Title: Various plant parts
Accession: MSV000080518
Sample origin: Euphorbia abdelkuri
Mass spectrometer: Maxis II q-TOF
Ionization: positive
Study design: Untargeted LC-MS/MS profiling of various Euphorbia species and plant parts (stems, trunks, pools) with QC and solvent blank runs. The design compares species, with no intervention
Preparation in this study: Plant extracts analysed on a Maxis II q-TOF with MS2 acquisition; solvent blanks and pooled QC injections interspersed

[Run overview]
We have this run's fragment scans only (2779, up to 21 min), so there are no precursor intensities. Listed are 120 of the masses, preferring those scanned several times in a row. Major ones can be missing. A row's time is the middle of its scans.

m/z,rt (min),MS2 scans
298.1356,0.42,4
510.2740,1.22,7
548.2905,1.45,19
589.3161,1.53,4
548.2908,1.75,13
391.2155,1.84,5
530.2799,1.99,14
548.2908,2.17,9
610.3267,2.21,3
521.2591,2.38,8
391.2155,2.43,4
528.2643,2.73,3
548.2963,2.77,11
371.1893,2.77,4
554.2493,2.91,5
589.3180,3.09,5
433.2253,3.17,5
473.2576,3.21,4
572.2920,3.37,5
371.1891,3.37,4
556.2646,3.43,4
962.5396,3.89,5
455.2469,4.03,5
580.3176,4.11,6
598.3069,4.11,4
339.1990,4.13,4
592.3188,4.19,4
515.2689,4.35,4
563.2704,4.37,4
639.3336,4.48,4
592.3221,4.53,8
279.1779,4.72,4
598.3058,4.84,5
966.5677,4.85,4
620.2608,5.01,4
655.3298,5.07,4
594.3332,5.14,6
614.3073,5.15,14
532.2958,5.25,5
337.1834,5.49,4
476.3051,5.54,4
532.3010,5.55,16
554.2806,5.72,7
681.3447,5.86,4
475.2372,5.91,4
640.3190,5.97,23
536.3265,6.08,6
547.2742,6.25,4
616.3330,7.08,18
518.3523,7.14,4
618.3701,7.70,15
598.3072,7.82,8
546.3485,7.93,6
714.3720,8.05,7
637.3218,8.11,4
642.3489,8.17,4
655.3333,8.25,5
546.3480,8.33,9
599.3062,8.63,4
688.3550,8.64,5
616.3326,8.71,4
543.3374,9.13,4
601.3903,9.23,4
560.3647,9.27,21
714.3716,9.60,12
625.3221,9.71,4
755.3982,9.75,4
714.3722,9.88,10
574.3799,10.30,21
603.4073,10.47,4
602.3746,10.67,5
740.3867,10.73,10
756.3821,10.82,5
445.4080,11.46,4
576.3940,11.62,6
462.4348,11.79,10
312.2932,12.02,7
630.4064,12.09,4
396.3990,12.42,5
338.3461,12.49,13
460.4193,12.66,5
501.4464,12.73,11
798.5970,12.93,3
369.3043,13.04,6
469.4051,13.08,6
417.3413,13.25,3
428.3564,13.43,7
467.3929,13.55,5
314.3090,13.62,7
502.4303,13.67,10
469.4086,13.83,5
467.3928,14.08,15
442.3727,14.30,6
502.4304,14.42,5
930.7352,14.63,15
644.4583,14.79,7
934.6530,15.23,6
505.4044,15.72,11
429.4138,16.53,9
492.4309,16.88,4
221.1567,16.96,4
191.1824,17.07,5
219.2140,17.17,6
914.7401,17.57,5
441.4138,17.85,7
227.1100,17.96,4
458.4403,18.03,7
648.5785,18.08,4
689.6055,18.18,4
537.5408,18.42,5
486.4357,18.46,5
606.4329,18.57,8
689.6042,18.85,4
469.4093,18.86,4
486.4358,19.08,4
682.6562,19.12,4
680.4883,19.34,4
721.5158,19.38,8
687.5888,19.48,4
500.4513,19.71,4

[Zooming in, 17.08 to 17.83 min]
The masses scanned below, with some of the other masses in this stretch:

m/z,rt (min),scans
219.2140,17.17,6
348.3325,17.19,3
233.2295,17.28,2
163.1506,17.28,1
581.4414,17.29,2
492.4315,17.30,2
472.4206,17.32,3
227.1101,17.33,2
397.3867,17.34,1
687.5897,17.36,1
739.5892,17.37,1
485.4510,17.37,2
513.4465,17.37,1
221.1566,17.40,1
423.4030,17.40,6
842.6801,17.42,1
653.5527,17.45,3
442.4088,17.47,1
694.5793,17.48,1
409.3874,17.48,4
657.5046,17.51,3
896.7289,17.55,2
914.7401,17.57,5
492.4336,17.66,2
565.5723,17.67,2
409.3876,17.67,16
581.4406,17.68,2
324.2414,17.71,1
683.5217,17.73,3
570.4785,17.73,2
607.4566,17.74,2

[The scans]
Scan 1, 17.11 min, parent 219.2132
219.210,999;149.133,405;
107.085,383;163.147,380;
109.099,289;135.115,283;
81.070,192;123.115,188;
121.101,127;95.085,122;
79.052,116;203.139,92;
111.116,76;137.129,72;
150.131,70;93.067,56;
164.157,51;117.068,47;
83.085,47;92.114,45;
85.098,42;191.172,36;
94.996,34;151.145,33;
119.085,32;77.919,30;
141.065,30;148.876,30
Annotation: The ion is C16H27+.
Peak assignments: 81.070 C6H9+; 83.085 C6H11+; 95.085 C7H11+; 107.085 C8H11+; 111.116 C8H15+; 119.085 C9H11+; 121.101 C9H13+ loss of C7H14; 135.115 C10H15+ loss of C6H12; 149.133 C11H17+ loss of C5H10; 163.147 C12H19+ loss of C4H8; 219.210 precursor

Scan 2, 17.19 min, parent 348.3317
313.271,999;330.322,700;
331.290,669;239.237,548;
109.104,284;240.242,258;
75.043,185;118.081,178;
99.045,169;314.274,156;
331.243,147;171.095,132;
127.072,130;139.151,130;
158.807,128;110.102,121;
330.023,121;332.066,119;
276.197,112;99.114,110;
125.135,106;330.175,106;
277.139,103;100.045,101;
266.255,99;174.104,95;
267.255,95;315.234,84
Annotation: Losses from the precursor: H2O to 330.322. By mass alone: 75.043 C3H7O2+.

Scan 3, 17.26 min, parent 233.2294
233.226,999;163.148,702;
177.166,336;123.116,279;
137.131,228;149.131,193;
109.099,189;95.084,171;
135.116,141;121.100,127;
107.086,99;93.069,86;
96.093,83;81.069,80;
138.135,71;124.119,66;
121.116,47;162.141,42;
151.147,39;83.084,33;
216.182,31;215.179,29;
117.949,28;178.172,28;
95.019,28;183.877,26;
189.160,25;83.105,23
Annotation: Best ion formula, uncertain: C17H29+.
Peak assignments: 81.069 C6H9+; 83.084 C6H11+; 93.069 C7H9+; 95.084 C7H11+; 107.086 C8H11+; 109.099 C8H13+; 121.100 C9H13+; 123.116 C9H15+; 135.116 C10H15+ loss of C7H14; 137.131 C10H17+ loss of C7H12; 149.131 C11H17+ loss of C6H12; 151.147 C11H19+ loss of C6H10; 163.148 C12H19+ loss of C5H10; 233.226 precursor

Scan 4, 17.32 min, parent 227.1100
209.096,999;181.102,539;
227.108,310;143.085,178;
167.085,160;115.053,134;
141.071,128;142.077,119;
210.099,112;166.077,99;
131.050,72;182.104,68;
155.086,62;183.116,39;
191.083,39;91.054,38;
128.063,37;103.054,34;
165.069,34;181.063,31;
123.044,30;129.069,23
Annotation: Probably not a sample metabolite as such: calcium adduct ion, CaC14H19+.

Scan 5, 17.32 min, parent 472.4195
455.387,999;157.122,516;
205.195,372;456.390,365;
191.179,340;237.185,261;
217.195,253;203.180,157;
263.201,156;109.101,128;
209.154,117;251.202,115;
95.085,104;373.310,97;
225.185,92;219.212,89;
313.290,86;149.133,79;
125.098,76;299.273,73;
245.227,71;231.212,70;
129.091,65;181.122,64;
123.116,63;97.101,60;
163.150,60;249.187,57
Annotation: Best ion formula, uncertain: C31H54NO2+.
Peak assignments: 95.085 C7H11+; 97.101 C7H13+; 109.101 C8H13+; 123.116 C9H15+; 125.098 C8H13O+; 129.091 C7H13O2+; 149.133 C11H17+; 157.122 C9H17O2+; 163.150 C12H19+; 181.122 C11H17O2+; 191.179 C14H23+; 203.180 C15H23+; 205.195 C15H25+; 209.154 C13H21O2+; 217.195 C16H25+; 219.212 C16H27+; 225.185 C14H25O2+; 231.212 C17H27+; 237.185 C15H25O2+; 245.227 C18H29+; 249.187 C16H25O2+; 251.202 C16H27O2+; 263.201 C17H27O2+; 299.273 C22H35+; 313.290 C23H37+; 373.310 C25H41O2+ loss of C6H13N; 455.387 C31H51O2+ loss of NH3

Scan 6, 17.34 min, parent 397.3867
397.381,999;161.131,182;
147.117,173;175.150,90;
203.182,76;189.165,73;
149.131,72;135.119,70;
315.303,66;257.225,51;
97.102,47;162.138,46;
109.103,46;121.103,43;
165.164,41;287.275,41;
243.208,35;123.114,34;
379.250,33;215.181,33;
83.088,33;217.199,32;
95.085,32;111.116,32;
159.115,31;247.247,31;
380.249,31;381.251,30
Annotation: The ion is C29H49+. Class: Steroids and steroid derivatives.
Candidates for C29H52O2 [M+H-2H2O]+, with the chance of each: 6% CCC(CCC(C)C1CCC2C3CCC4CC(O)CCC4(C)C3CC(O)C12C)C(C)C; 5% Stigmastane-3,6-diol, CCC(CCC(C)C1CCC2C3CC(O)C4CC(O)CCC4(C)C3CCC12C)C(C)C; 89% not listed
Peak assignments: 95.085 C7H11+; 97.102 C7H13+; 109.103 C8H13+; 111.116 C8H15+; 121.103 C9H13+; 147.117 C11H15+; 149.131 C11H17+; 159.115 C12H15+; 161.131 C12H17+; 165.164 C12H21+; 175.150 C13H19+; 189.165 C14H21+; 215.181 C16H23+; 243.208 C18H27+; 257.225 C19H29+; 287.275 C21H35+; 315.303 C23H39+ loss of C6H10; 397.381 precursor

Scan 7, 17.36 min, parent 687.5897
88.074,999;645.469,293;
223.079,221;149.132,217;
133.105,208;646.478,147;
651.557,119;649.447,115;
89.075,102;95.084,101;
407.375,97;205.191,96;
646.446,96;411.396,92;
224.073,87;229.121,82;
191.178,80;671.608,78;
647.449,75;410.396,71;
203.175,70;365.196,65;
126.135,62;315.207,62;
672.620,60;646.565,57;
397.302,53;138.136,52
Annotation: Best ion formula, uncertain: C44H79O5+. A better scan would help confirm this.

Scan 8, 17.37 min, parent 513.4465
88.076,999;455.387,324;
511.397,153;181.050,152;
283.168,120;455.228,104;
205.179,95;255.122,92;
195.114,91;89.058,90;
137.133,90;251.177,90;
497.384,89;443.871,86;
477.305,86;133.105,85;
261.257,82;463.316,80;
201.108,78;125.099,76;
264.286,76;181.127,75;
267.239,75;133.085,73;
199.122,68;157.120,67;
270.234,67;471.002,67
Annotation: By mass alone: 137.133 C10H17+, 89.058 C4H9O2+, 88.076 C4H10NO+.

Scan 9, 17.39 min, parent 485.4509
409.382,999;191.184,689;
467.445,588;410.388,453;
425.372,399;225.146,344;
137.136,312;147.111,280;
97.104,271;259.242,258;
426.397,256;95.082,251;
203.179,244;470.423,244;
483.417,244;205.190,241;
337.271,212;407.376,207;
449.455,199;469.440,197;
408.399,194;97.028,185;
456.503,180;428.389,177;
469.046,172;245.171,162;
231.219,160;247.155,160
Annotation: By mass alone: 147.111 C6H15N2O2+.

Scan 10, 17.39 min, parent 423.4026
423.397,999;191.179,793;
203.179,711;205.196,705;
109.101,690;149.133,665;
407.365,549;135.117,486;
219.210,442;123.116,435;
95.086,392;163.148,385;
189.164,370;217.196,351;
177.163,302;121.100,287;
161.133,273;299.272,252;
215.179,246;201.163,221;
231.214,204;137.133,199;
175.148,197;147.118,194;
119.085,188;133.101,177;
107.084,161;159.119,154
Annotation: Best ion formula, uncertain: C31H51+.
Peak assignments: 95.086 C7H11+; 107.084 C8H11+; 109.101 C8H13+; 119.085 C9H11+; 121.100 C9H13+; 123.116 C9H15+; 133.101 C10H13+; 135.117 C10H15+; 137.133 C10H17+; 147.118 C11H15+; 149.133 C11H17+; 161.133 C12H17+; 163.148 C12H19+; 175.148 C13H19+; 177.163 C13H21+; 189.164 C14H21+; 191.179 C14H23+; 201.163 C15H21+; 203.179 C15H23+; 205.196 C15H25+; 215.179 C16H23+; 217.196 C16H25+; 219.210 C16H27+; 299.272 C22H35+; 407.365 C30H47+ loss of CH4; 423.397 precursor

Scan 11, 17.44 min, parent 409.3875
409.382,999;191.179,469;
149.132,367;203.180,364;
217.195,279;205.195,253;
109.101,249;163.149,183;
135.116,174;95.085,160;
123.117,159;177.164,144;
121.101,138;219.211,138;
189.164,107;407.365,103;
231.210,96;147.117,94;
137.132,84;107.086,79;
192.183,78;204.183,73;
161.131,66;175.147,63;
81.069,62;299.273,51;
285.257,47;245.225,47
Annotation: The ion is C30H49+.
Peak assignments: 81.069 C6H9+; 95.085 C7H11+; 107.086 C8H11+; 109.101 C8H13+; 121.101 C9H13+; 123.117 C9H15+; 135.116 C10H15+; 137.132 C10H17+; 147.117 C11H15+; 149.132 C11H17+; 161.131 C12H17+; 163.149 C12H19+; 175.147 C13H19+; 177.164 C13H21+; 189.164 C14H21+; 191.179 C14H23+; 203.180 C15H23+; 205.195 C15H25+; 217.195 C16H25+; 219.211 C16H27+; 231.210 C17H27+; 245.225 C18H29+; 285.257 C21H33+; 299.273 C22H35+; 409.382 precursor

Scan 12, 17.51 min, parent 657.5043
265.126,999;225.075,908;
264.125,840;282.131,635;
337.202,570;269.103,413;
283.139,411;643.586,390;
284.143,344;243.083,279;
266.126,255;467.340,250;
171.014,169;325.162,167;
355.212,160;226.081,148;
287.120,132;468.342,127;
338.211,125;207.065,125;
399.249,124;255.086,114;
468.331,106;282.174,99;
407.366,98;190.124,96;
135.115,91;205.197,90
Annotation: Best ion formula, uncertain: C37H70NO8+. What was isolated is the M+1 isotope of that ion.

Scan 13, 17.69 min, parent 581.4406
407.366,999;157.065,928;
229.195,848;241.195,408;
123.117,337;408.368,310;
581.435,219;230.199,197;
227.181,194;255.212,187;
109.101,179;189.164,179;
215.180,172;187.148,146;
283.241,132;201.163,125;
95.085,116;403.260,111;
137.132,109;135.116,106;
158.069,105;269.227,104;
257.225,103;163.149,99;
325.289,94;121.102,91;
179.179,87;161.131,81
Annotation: By mass alone: 163.149 C12H19+, 123.117 C9H15+, 121.102 C9H13+.

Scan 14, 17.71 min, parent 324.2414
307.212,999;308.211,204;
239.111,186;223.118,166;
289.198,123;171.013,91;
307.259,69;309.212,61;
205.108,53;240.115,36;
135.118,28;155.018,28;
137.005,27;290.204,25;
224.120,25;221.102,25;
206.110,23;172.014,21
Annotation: Ranked ion formulas (unconfirmed): C15H34NO6+, score 0.10.

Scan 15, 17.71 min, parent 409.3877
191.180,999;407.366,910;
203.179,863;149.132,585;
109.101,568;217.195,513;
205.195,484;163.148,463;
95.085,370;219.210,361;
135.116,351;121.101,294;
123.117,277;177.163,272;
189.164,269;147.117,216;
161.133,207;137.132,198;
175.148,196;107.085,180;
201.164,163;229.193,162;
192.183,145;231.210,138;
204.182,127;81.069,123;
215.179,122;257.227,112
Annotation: Best ion formula, uncertain: C30H49+. Another ion of the same compound would help confirm this.
Peak assignments: 81.069 C6H9+; 95.085 C7H11+; 107.085 C8H11+; 109.101 C8H13+; 121.101 C9H13+; 123.117 C9H15+; 135.116 C10H15+; 137.132 C10H17+; 147.117 C11H15+; 149.132 C11H17+; 161.133 C12H17+; 163.148 C12H19+; 175.148 C13H19+; 177.163 C13H21+; 189.164 C14H21+; 191.180 C14H23+; 201.164 C15H21+; 203.179 C15H23+; 205.195 C15H25+; 215.179 C16H23+; 217.195 C16H25+; 219.210 C16H27+; 229.193 C17H25+; 231.210 C17H27+; 257.227 C19H29+

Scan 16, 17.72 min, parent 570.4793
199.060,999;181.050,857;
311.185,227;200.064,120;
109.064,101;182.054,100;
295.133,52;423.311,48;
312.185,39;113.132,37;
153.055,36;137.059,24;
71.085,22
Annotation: C33H64NO6+; most likely C33H60O6 as [M+NH4]+. No structure assigned.
Candidates for C33H60O6 [M+NH4]+, with the chance of each: 16% tris(2-ethylhexyl) cyclohexane-1,2,4-tricarboxylate, CCCCC(CC)COC(=O)C1CCC(C(=O)OCC(CC)CCCC)C(C(=O)OCC(CC)CCCC)C1; 10% tris(2-ethylhexyl) cyclohexane-1,2,3-tricarboxylate, CCCCC(CC)COC(=O)C1CCCC(C(=O)OCC(CC)CCCC)C1C(=O)OCC(CC)CCCC; 7% tris(2-ethylhexyl) cyclohexane-1,3,5-tricarboxylate, CCCCC(CC)COC(=O)C1CC(C(=O)OCC(CC)CCCC)CC(C(=O)OCC(CC)CCCC)C1; 5% trioctyl cyclohexane-1,3,5-tricarboxylate, CCCCCCCCOC(=O)C1CC(C(=O)OCCCCCCCC)CC(C(=O)OCCCCCCCC)C1; 4% tris(6-methylheptyl) cyclohexane-1,3,5-tricarboxylate, CC(C)CCCCCOC(=O)C1CC(C(=O)OCCCCCC(C)C)CC(C(=O)OCCCCCC(C)C)C1; 58% not listed
Peak assignments: 109.064 C7H9O+; 181.050 C9H9O4+; 199.060 C9H11O5+; 311.185 C17H27O5+

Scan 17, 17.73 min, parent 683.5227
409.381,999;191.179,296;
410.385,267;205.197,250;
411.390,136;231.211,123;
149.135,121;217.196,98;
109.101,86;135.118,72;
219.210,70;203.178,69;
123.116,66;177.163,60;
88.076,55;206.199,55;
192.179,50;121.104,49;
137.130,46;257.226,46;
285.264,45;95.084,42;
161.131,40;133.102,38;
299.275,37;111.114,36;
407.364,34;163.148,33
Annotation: Formula only (level 4): C37H63FN10O, [M+H]+.
Peak assignments: 88.076 C4H10NO+; 95.084 C7H11+; 109.101 C8H13+; 121.104 C6H14FO+; 123.116 C9H15+; 149.135 C8H18FO+; 205.197 C12H26FO+; 285.264 C15H33N4O+

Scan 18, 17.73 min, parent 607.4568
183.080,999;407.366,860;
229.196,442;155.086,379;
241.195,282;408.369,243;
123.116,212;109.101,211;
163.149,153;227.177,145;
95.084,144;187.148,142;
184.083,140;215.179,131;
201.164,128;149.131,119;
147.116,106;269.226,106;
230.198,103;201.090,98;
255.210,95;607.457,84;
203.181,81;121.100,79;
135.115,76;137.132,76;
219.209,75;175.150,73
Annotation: By mass alone: 163.149 C12H19+.

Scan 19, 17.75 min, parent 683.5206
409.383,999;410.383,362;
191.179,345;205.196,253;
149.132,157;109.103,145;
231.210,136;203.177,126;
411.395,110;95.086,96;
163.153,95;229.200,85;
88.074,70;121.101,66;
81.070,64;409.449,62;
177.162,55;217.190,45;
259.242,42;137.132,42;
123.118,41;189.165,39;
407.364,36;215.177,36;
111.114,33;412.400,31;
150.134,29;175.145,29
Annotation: By mass alone: 109.103 C8H13+, 95.086 C7H11+, 88.074 C4H10NO+.

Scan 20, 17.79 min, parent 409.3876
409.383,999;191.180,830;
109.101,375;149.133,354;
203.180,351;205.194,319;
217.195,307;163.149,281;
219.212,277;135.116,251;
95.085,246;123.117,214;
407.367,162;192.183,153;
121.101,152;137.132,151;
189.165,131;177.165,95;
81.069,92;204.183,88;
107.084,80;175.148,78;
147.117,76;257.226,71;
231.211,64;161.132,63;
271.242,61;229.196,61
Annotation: The ion is C30H49+. Possibly formed in the source.
Peak assignments: 81.069 C6H9+; 95.085 C7H11+; 107.084 C8H11+; 109.101 C8H13+; 121.101 C9H13+; 123.117 C9H15+; 135.116 C10H15+; 137.132 C10H17+; 147.117 C11H15+; 149.133 C11H17+; 161.132 C12H17+; 163.149 C12H19+; 175.148 C13H19+; 177.165 C13H21+; 189.165 C14H21+; 191.180 C14H23+; 203.180 C15H23+; 205.194 C15H25+; 217.195 C16H25+; 219.212 C16H27+; 229.196 C17H25+; 231.211 C17H27+; 257.226 C19H29+; 271.242 C20H31+; 409.383 precursor

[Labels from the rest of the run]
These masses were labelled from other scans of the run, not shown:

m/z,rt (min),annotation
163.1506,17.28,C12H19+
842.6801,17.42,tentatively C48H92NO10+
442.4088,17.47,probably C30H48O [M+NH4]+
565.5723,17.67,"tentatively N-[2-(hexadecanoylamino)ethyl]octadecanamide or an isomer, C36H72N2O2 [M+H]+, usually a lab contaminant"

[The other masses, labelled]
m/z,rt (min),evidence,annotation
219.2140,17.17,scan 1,C16H27+
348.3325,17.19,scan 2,no label
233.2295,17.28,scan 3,tentatively C17H29+
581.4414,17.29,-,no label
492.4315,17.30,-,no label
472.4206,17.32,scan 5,tentatively C31H54NO2+
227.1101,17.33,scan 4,probably a calcium adduct ion
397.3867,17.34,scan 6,C29H49+
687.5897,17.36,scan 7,tentatively C44H79O5+
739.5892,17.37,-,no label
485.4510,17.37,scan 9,no label
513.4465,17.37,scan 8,no label
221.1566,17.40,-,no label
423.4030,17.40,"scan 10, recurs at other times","tentatively C31H51+ (perhaps background, or a peak's tail)"
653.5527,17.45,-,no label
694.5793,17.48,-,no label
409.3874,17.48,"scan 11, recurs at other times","C30H49+ (perhaps background, or a peak's tail)"
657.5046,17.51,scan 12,perhaps an isotope peak of C37H70NO8+
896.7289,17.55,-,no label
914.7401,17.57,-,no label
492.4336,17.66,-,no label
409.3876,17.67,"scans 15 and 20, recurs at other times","tentatively C30H49+ (perhaps background, or a peak's tail)"
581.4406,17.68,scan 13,no label
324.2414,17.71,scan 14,no label
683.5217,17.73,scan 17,probably C37H63FN10O [M+H]+
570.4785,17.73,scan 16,probably C33H60O6 [M+NH4]+
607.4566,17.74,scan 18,no label